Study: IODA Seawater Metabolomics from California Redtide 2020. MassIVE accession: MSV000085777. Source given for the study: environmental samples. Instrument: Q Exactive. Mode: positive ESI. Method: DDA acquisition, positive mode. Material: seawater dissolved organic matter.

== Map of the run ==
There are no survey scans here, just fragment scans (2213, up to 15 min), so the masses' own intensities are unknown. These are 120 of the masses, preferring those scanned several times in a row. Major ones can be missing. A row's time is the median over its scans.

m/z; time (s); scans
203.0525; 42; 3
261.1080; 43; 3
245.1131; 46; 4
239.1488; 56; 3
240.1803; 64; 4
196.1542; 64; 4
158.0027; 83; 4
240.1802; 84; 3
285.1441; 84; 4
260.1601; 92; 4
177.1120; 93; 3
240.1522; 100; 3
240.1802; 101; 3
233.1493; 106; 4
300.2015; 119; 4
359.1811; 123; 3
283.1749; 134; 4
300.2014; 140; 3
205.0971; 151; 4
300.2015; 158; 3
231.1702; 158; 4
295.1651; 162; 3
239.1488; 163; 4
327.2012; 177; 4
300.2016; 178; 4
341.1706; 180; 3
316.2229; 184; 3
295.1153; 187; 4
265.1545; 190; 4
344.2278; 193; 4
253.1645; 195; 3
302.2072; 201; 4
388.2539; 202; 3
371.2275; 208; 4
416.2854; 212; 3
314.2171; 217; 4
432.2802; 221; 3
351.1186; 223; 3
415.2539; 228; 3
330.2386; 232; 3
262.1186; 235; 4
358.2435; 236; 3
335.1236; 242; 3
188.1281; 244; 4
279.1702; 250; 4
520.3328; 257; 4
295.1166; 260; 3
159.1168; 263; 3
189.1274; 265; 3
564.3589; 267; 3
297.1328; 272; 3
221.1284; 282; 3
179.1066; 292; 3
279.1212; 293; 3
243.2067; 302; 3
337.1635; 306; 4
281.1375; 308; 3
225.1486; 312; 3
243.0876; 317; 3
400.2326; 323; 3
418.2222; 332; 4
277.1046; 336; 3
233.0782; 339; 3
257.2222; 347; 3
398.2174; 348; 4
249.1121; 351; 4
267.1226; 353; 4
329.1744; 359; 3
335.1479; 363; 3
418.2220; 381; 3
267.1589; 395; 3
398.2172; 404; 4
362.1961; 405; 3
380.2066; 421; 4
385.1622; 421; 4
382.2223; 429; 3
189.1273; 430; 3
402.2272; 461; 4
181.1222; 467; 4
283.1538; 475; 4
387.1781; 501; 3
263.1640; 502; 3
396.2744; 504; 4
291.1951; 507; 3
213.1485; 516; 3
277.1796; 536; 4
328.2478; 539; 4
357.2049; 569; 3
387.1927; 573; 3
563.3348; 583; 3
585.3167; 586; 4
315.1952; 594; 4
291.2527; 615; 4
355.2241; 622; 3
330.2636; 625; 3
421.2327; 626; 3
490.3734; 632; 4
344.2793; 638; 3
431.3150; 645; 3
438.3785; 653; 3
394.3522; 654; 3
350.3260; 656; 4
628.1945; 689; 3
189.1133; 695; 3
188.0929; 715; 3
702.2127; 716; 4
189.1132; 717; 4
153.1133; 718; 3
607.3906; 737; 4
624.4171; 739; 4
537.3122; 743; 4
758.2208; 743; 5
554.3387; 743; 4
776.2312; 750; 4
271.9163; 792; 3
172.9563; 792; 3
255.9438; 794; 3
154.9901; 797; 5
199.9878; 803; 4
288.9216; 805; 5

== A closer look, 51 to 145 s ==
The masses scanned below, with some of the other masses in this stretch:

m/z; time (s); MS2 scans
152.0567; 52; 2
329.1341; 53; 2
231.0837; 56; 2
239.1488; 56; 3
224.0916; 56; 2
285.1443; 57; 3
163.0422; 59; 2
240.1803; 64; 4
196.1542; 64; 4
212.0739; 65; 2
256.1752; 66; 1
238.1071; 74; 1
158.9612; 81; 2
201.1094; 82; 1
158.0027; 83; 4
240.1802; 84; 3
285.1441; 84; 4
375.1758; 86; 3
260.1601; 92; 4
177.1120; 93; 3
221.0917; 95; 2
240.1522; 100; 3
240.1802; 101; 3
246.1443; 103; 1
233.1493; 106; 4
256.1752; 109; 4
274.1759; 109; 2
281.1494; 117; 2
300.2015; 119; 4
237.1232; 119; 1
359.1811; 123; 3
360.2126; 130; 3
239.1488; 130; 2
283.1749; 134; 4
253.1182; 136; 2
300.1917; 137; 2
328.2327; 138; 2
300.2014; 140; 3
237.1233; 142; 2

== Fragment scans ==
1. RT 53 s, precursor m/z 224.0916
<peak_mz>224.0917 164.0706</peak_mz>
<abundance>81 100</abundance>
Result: The ion is C11H14NO4+.
Fragment ions:
  m/z 164.0706 C9H10NO2+ (C2H4O2 lost)
  m/z 224.0917 C11H14NO4+ (precursor)

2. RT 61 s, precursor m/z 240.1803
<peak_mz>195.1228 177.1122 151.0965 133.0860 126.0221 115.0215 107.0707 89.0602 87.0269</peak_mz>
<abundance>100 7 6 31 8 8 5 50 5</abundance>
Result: [M+NH4]+ of C10H22O5, probably 3,6,9,12-Tetraoxatetradecan-1-ol, CCOCCOCCOCCOCCO. Class: Organooxygen compounds.
Chance of each structure for C10H22O5 [M+NH4]+:
  3,6,9,12-Tetraoxatetradecan-1-ol, CCOCCOCCOCCOCCO 0.72
  something else 0.28
Fragment ions:
  m/z 89.0602 C4H9O2+
  m/z 107.0707 C4H11O3+ (piece *OCCOCCO)
  m/z 151.0965 C6H15O4+ (piece *OCCOCCOCCO)
  m/z 177.1122 C8H17O4+
  m/z 195.1228 C8H19O5+ (C2H7N lost)

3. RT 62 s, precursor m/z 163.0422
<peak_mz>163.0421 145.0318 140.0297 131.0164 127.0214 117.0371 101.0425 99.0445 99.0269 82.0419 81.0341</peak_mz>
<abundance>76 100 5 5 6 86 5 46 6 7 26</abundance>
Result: The ion is C6H11O3S+.
Chance of each structure for C6H10O3S [M+H]+:
  C[S+]([O-])CCC=CC(=O)O (in silico) 0.14
  something else 0.86
Fragment ions:
  m/z 81.0341 C5H5O+
  m/z 99.0269 C5H7S+ (CH2O2 + H2O lost)
  m/z 99.0445 C5H7O2+ (CH4OS lost)
  m/z 101.0425 C5H9S+ (CH2O3 lost)
  m/z 117.0371 C5H9OS+ (CH2O2 lost)
  m/z 127.0214 C6H7OS+ (2 H2O lost)
  m/z 131.0164 C5H7O2S+ (CH4O lost)
  m/z 145.0318 C6H9O2S+ (H2O lost)
  m/z 163.0421 C6H11O3S+ (precursor)

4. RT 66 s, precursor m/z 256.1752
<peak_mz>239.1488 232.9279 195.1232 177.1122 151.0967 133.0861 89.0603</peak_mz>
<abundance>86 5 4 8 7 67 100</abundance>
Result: Best structure, with high confidence: pentaethylene glycol, OCCOCCOCCOCCOCCO (C10H22O6, [M+NH4]+). Class: Organooxygen compounds.
Chance of each structure for C10H22O6 [M+NH4]+:
  pentaethylene glycol, OCCOCCOCCOCCOCCO 0.91
  something else 0.09
Fragment ions:
  m/z 89.0603 C4H9O2+ (piece *CCOCCO)
  m/z 151.0967 C6H15O4+ (piece *OCCOCCOCCO)
  m/z 177.1122 C8H17O4+ (piece *CCOCCOCCOCCO)
  m/z 195.1232 C8H19O5+ (piece *OCCOCCOCCOCCO)
  m/z 239.1488 C10H23O6+ (NH3 lost)

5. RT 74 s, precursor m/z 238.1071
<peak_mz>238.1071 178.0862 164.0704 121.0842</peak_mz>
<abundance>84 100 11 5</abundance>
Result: Likely formula C12H15NO4 ([M+H]+, ion C12H16NO4+).
Fragment ions:
  m/z 164.0704 C9H10NO2+ (C3H6O2 lost)
  m/z 178.0862 C10H12NO2+ (C2H4O2 lost)
  m/z 238.1071 C12H16NO4+ (precursor)

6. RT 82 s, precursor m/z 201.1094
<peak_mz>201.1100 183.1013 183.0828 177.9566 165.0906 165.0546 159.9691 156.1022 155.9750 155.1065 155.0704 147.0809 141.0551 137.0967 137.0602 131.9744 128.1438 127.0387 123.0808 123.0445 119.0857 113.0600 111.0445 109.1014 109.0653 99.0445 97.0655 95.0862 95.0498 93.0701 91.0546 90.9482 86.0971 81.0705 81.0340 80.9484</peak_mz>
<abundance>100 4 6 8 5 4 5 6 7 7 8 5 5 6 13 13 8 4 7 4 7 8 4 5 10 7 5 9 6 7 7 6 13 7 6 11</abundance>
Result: Small ions: 156.1022 C8H14NO2+, 155.0704 C8H11O3+, 141.0551 C7H9O3+.

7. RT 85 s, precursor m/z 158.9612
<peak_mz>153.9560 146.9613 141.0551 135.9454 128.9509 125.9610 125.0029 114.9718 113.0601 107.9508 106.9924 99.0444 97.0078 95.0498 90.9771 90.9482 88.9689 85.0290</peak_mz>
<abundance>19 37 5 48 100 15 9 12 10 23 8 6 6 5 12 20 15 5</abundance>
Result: Likely inorganic or metal-containing ion.

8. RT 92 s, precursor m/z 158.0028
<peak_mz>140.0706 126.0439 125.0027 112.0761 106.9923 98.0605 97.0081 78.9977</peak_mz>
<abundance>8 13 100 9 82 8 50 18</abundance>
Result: Unknown.

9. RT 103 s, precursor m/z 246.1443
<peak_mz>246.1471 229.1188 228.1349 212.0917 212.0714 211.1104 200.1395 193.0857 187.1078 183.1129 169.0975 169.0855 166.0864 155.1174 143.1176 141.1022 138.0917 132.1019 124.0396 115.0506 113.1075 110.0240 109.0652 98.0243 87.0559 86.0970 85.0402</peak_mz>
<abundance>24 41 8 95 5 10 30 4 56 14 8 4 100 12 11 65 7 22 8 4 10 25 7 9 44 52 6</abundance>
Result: Likely formula C10H19N3O4 ([M+H]+, ion C10H20N3O4+). Class: Carboxylic acids and derivatives.
Chance of each structure for C10H19N3O4 [M+H]+:
  Asparaginyl-Isoleucine, CCC(C)C(NC(=O)C(N)CC(N)=O)C(=O)O 0.18
  Asn-Leu, CC(C)CC(NC(=O)C(N)CC(N)=O)C(=O)O 0.04
  something else 0.78
Fragment ions:
  m/z 85.0402 C3H5N2O+ (C7H15NO3 lost)
  m/z 86.0970 C5H12N+ (C5H8N2O4 lost)
  m/z 87.0559 C3H7N2O+ (C7H13NO3 lost)
  m/z 98.0243 C4H4NO2+ (C6H16N2O2 lost)
  m/z 109.0652 C7H9O+ (C3H11N3O3 lost)
  m/z 110.0240 C5H4NO2+
  m/z 113.1075 C6H13N2+ (C4H7NO4 lost)
  m/z 115.0506 C4H7N2O2+ (C6H13NO2 lost)
  m/z 124.0396 C6H6NO2+
  m/z 132.1019 C6H14NO2+ (C4H6N2O2 lost)
  m/z 138.0917 C8H12NO+ (C2H8N2O3 lost)
  m/z 141.1022 C7H13N2O+ (C3H7NO3 lost)
  m/z 143.1176 C7H15N2O+ (C3H5NO3 lost)
  m/z 155.1174 C8H15N2O+ (C2H5NO3 lost)
  m/z 166.0864 C9H12NO2+
  m/z 169.0855 C9H13O3+ (CH7N3O lost)
  m/z 169.0975 C8H13N2O2+ (C2H7NO2 lost)
  m/z 183.1129 C9H15N2O2+ (CH5NO2 lost)
  m/z 187.1078 C8H15N2O3+ (C2H5NO lost)
  m/z 200.1395 C9H18N3O2+ (CH2O2 lost)
  m/z 228.1349 C10H18N3O3+ (H2O lost)
  m/z 229.1188 C10H17N2O4+ (NH3 lost)
  m/z 246.1471 C10H20N3O4+ (precursor)

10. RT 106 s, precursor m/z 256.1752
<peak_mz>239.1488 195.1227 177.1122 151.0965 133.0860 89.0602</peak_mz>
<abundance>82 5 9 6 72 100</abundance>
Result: Best structure, with high confidence: pentaethylene glycol, OCCOCCOCCOCCOCCO (C10H22O6, [M+NH4]+).
Chance of each structure for C10H22O6 [M+NH4]+:
  pentaethylene glycol, OCCOCCOCCOCCOCCO 0.91
  something else 0.09
Fragment ions:
  m/z 89.0602 C4H9O2+ (piece *CCOCCO)
  m/z 151.0965 C6H15O4+ (piece *OCCOCCOCCO)
  m/z 177.1122 C8H17O4+ (piece *CCOCCOCCOCCO)
  m/z 195.1227 C8H19O5+ (piece *OCCOCCOCCOCCO)
  m/z 239.1488 C10H23O6+ (NH3 lost)

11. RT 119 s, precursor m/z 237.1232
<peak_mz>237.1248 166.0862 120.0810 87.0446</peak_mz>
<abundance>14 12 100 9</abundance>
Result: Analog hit: N-acetylphenylalanine | CC(=O)NC(Cc1ccccc1)C(=O)O | [M+H]+ | delta +29.0265 | +CH3N. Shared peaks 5, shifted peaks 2. Ion C12H17N2O3+, neutral C12H16N2O3. The link is tentative.
Fragment ions:
  m/z 120.0810 C8H10N+ (C4H7NO3 lost)
  m/z 166.0862 C9H12NO2+ (C3H5NO lost)
  m/z 237.1248 C12H17N2O3+ (precursor)

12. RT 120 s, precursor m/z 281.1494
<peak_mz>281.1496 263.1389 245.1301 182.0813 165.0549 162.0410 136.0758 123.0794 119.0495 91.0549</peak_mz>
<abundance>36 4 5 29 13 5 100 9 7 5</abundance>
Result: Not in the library, but it fragments like Gly-Tyr (NCC(=O)NC(Cc1ccc(O)cc1)C(=O)O) offset by +42.0470 = +C3H6. (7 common, 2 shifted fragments) Formula C14H20N2O4, [M+H]+. The link is tentative.
Fragment ions:
  m/z 91.0549 C7H7+ (C7H14N2O4 lost)
  m/z 119.0495 C8H7O+ (C6H14N2O3 lost)
  m/z 136.0758 C8H10NO+ (C6H11NO3 lost)
  m/z 165.0549 C9H9O3+ (C5H12N2O lost)
  m/z 182.0813 C9H12NO3+ (C5H9NO lost)
  m/z 281.1496 C14H21N2O4+ (precursor)

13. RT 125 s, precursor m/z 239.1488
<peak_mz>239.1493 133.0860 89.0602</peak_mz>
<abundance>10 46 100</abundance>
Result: The ion is C10H23O6+. Class: Organooxygen compounds. Possibly formed in the source.
Fragment ions:
  m/z 89.0602 C4H9O2+ (C6H14O4 lost)
  m/z 239.1493 C10H23O6+ (precursor)

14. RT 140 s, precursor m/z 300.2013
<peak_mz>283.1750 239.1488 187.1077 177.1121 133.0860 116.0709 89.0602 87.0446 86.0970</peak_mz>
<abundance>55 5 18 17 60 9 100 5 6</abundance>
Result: [M+NH4]+ of C12H26O7, probably Hexaethylene glycol, OCCOCCOCCOCCOCCOCCO.
Chance of each structure for C12H26O7 [M+NH4]+:
  Hexaethylene glycol, OCCOCCOCCOCCOCCOCCO 0.80
  something else 0.20
Fragment ions:
  m/z 87.0446 C4H7O2+
  m/z 89.0602 C4H9O2+ (piece *CCOCCO)
  m/z 239.1488 C10H23O6+ (piece *OCCOCCOCCOCCOCCO)
  m/z 283.1750 C12H27O7+ (NH3 lost)

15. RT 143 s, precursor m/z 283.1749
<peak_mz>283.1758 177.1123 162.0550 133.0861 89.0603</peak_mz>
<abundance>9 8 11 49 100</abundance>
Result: [M+H]+, C12H26O7, OCCOCCOCCOCCOCCOCCO, Hexaethylene glycol [level 2]. Compound class: Organic oxygen compounds > Organooxygen compounds.
Fragment ions:
  m/z 89.0603 C4H9O2+ (piece *CCOCCO)
  m/z 177.1123 C8H17O4+ (piece *CCOCCOCCOCCO)
  m/z 283.1758 C12H27O7+ (precursor)

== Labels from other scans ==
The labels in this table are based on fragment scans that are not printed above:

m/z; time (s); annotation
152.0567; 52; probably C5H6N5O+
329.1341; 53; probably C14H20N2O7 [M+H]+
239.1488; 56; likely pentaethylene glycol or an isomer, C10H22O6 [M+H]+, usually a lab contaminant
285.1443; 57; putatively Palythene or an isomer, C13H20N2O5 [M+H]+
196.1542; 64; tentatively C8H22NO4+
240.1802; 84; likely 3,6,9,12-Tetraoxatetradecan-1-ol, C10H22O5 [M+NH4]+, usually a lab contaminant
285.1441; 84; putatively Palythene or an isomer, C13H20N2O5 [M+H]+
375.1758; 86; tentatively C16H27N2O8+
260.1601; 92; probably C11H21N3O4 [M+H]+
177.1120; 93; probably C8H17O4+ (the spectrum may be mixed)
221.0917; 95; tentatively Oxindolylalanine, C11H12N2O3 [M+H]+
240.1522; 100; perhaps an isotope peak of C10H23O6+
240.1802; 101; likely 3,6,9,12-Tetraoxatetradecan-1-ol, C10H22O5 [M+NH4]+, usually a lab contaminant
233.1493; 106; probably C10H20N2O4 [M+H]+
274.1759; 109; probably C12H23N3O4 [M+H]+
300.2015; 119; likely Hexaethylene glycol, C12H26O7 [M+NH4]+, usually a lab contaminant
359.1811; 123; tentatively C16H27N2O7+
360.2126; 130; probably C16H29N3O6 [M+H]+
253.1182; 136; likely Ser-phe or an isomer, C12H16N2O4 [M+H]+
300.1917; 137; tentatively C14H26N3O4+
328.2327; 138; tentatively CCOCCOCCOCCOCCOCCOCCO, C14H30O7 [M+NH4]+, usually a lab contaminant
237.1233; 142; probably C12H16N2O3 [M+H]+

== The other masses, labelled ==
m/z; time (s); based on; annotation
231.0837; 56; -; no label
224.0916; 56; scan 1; C11H14NO4+
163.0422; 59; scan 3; C6H11O3S+
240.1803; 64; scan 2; likely 3,6,9,12-Tetraoxatetradecan-1-ol, C10H22O5 [M+NH4]+, usually a lab contaminant
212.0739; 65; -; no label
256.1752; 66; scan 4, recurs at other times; pentaethylene glycol, C10H22O6 [M+NH4]+, usually a lab contaminant (perhaps background, or a peak's tail)
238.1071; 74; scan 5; probably C12H15NO4 [M+H]+
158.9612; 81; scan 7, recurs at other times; probably an inorganic or metal-containing ion (perhaps background, or a peak's tail)
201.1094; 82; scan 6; no label
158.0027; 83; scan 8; no label
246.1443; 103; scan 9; probably C10H19N3O4 [M+H]+
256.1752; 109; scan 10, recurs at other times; pentaethylene glycol, C10H22O6 [M+NH4]+, usually a lab contaminant (perhaps background, or a peak's tail)
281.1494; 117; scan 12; probably C14H20N2O4 [M+H]+
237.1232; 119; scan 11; probably C12H16N2O3 [M+H]+
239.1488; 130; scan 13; C10H23O6+, in a PEG-type series, so probably a contaminant
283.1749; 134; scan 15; putatively Hexaethylene glycol, C12H26O7 [M+H]+, usually a lab contaminant
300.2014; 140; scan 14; likely Hexaethylene glycol, C12H26O7 [M+NH4]+, usually a lab contaminant